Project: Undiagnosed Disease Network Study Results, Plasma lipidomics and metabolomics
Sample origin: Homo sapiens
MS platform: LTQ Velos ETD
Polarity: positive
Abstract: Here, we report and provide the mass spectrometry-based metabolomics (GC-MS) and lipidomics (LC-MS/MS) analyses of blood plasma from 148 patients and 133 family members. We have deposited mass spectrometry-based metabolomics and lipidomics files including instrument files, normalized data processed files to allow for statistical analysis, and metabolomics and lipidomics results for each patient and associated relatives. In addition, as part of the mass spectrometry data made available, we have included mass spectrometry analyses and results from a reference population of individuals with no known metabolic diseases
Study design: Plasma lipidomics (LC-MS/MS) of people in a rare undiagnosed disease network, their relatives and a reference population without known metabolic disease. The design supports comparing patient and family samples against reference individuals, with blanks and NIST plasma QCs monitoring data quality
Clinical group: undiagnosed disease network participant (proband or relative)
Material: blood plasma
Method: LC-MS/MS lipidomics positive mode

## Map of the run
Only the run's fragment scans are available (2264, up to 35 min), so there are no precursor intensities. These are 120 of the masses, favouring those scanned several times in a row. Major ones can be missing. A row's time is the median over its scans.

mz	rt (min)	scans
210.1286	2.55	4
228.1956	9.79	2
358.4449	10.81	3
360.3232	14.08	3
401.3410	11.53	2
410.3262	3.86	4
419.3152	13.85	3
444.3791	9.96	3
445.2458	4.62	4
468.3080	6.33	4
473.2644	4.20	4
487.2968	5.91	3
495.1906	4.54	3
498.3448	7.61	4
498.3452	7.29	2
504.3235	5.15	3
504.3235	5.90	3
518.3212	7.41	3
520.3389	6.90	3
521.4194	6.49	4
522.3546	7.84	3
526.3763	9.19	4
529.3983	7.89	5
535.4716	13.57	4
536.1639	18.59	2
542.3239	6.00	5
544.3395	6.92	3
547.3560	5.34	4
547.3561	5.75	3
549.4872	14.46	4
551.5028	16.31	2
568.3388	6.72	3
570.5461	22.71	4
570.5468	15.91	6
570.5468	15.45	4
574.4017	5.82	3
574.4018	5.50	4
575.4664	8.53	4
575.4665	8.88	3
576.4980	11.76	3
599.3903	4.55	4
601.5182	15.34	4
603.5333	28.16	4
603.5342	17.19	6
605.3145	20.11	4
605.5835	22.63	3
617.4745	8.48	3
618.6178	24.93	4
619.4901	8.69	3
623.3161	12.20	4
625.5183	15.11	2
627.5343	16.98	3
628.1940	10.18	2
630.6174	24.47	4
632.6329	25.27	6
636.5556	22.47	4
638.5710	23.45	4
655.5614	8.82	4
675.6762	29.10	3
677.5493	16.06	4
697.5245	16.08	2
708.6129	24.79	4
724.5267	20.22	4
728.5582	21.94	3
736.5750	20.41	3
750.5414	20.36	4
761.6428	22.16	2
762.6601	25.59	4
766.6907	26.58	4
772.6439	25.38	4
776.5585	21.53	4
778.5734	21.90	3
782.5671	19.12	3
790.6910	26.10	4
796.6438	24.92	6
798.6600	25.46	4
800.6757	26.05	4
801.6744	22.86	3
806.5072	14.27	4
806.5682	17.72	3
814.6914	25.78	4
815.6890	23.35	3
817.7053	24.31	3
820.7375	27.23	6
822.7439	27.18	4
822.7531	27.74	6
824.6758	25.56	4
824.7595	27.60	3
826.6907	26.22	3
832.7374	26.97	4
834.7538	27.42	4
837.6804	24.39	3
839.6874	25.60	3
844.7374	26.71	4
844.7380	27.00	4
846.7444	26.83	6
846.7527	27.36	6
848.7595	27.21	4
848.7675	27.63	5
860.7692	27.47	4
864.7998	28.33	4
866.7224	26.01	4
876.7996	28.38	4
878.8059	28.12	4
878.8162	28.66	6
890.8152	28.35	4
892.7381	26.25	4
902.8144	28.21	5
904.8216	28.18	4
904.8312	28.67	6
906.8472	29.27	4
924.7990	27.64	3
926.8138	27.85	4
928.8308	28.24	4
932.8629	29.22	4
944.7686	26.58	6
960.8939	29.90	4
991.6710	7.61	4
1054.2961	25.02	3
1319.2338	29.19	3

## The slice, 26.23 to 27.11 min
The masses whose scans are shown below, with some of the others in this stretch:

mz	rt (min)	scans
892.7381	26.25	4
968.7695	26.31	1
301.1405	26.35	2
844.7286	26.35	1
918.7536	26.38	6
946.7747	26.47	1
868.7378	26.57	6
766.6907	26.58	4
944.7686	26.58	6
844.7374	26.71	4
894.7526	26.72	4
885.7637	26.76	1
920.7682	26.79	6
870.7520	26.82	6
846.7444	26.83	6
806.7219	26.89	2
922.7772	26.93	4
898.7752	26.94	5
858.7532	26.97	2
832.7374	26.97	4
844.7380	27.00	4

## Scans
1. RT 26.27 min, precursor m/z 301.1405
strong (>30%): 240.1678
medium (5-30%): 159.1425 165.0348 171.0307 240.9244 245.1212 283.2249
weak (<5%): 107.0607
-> Composition C16H22NaO4+; not identified further. This ion alone may not settle the call. Some main peaks are unassigned, so the spectrum may be mixed.

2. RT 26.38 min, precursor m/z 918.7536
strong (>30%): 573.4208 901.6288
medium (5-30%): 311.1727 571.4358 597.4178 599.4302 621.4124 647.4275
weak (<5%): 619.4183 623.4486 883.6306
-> Best ion formula, uncertain: C59H100NO6+. A better scan would help confirm this.

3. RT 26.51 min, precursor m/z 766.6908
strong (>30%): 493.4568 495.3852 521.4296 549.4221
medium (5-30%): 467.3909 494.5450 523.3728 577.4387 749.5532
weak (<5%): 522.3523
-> Best ion formula, uncertain: C47H92NO6+. A better scan would help confirm this. Some main peaks are unassigned, so the spectrum may be mixed.

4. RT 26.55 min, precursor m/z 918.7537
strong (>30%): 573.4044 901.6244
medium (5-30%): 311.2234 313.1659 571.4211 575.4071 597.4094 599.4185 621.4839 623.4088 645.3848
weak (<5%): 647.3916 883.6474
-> Composition C59H100NO6+; not identified further.

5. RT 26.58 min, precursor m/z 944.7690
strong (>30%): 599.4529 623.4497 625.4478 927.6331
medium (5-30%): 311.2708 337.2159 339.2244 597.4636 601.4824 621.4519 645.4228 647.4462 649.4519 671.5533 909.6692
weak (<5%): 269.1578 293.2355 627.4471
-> Best ion formula, uncertain: C61H102NO6+. A better scan would help confirm this.

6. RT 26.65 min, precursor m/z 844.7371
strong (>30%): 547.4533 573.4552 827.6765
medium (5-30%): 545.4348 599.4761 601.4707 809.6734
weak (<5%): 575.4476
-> Best ion formula, uncertain: C53H98NO6+. A better scan would help confirm this. Some main peaks are unassigned, so the spectrum may be mixed.

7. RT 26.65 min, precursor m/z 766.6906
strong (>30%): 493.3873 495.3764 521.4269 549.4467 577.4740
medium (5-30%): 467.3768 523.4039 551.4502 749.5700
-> Best ion formula, uncertain: C47H92NO6+. Some main peaks are unassigned, so the spectrum may be mixed.

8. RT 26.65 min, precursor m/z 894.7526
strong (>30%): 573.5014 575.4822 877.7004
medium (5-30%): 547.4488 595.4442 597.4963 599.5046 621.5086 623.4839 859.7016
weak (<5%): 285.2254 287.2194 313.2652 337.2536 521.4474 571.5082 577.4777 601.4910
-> Composition C57H100NO6+; not identified further. A better scan would help confirm this.

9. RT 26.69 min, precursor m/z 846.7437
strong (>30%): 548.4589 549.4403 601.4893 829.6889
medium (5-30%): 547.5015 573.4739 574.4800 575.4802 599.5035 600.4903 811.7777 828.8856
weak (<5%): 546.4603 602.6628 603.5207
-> Best ion formula, uncertain: C53H98NO6+. What was isolated is the M+2 isotope of that ion.

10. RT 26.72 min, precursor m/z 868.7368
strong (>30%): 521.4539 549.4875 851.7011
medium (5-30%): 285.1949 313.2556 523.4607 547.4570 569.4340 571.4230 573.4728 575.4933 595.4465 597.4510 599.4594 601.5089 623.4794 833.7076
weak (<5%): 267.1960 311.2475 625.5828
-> C55H98NO6+; most likely C55H94O6 as [M+NH4]+. No structure assigned.

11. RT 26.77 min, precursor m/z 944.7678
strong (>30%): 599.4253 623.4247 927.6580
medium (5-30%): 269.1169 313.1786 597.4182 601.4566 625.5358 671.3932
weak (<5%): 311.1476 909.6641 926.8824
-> Best ion formula, uncertain: C61H102NO6+.

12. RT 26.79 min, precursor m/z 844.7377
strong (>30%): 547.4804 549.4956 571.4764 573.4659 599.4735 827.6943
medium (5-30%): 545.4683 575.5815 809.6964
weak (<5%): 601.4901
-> Composition C53H98NO6+; not identified further.

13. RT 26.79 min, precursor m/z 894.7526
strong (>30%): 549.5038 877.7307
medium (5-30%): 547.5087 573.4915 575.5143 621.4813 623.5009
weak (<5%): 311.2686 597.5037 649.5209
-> Best ion formula, uncertain: C57H100NO6+.
Fragment ions:
  547.5087 C36H67O3+
  549.5038 C39H65O+
  877.7307 C57H97O6+ (loss of NH3)

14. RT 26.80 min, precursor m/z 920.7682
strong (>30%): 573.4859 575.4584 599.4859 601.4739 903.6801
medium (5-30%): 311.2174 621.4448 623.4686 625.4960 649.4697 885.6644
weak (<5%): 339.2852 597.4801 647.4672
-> Best ion formula, uncertain: C59H102NO6+.

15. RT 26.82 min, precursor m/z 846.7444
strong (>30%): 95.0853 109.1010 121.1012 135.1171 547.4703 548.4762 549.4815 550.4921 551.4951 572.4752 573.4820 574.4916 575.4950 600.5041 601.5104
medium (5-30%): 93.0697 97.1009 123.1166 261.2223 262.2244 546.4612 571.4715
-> Composition C53H98NO6+; not identified further. What was isolated is the M+2 isotope of that ion.

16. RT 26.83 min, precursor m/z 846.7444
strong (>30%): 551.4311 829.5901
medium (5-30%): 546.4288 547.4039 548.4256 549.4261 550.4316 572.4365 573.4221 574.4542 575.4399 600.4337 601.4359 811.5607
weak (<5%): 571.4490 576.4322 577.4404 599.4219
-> Best ion formula, uncertain: C53H98NO6+. What was isolated is the M+2 isotope of that ion.

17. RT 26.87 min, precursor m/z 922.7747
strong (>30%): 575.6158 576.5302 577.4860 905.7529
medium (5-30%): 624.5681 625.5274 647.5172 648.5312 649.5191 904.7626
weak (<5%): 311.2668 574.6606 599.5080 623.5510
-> Best ion formula, uncertain: C59H102NO6+. What was isolated is the M+2 isotope of that ion.

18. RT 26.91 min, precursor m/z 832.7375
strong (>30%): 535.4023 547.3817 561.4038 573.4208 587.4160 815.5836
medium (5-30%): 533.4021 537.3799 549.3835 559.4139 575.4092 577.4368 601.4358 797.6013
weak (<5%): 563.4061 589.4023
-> Best ion formula, uncertain: C52H98NO6+. Some main peaks are unassigned, so the spectrum may be mixed.

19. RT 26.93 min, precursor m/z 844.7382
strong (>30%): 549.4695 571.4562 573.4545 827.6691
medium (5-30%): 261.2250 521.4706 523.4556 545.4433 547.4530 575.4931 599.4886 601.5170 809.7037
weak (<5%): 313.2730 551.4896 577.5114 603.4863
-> Best ion formula, uncertain: C53H98NO6+. Some main peaks are unassigned, so the spectrum may be mixed.

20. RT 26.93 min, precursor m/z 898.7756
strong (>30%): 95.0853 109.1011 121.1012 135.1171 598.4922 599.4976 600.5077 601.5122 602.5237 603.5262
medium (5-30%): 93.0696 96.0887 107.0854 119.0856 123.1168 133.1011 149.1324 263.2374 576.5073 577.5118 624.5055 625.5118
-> Composition C57H102NO6+; not identified further. What was isolated is the M+2 isotope of that ion.

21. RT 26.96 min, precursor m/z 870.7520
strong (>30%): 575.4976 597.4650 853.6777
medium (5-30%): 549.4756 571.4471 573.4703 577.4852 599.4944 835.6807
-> Best ion formula, uncertain: C55H100NO6+. Some main peaks are unassigned, so the spectrum may be mixed.

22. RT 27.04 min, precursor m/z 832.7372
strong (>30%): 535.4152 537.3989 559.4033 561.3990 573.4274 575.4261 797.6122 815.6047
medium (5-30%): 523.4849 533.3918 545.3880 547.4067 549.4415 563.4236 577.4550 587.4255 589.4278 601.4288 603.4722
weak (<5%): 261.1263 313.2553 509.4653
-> Best ion formula, uncertain: C52H98NO6+. Some main peaks are unassigned, so the spectrum may be mixed.

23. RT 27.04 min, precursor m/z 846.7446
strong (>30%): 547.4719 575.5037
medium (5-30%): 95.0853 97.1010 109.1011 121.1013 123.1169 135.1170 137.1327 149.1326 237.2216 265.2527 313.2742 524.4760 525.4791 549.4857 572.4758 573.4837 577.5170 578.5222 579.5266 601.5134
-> Best ion formula, uncertain: C53H98NO6+.

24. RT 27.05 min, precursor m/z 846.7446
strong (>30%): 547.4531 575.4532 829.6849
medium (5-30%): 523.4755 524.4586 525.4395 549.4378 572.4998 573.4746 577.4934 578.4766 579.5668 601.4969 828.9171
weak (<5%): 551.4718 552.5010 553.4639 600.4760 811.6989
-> Best ion formula, uncertain: C53H98NO6+. What was isolated is the M+2 isotope of that ion.

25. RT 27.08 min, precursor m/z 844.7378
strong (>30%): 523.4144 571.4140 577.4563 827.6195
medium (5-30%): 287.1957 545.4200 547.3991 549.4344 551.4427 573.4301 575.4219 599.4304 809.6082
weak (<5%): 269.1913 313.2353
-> Best ion formula, uncertain: C53H98NO6+. Some main peaks are unassigned, so the spectrum may be mixed.

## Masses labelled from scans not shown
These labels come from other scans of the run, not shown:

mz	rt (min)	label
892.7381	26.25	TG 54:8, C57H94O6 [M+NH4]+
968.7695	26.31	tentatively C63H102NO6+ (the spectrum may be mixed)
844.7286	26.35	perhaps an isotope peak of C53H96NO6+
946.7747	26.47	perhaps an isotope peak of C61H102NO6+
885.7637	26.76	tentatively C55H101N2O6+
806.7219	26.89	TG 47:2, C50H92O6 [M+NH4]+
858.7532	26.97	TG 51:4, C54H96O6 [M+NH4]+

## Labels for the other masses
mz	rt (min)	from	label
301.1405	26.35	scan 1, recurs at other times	probably C16H22NaO4+ (the spectrum may be mixed) (perhaps background, or a peak's tail)
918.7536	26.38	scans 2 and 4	tentatively C59H100NO6+
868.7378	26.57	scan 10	probably C55H94O6 [M+NH4]+
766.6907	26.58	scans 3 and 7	tentatively C47H92NO6+ (the spectrum may be mixed)
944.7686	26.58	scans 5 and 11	tentatively C61H102NO6+
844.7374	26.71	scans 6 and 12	tentatively C53H98NO6+ (the spectrum may be mixed)
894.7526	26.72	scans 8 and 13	probably C57H100NO6+
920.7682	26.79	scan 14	tentatively C59H102NO6+
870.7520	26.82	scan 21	tentatively C55H100NO6+ (the spectrum may be mixed)
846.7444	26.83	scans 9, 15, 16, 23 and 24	perhaps an isotope peak of C53H98NO6+
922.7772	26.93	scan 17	perhaps an isotope peak of C59H102NO6+
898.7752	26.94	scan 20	perhaps an isotope peak of C57H102NO6+
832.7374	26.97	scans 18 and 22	tentatively C52H98NO6+ (the spectrum may be mixed)
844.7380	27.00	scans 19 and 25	tentatively C53H98NO6+ (the spectrum may be mixed)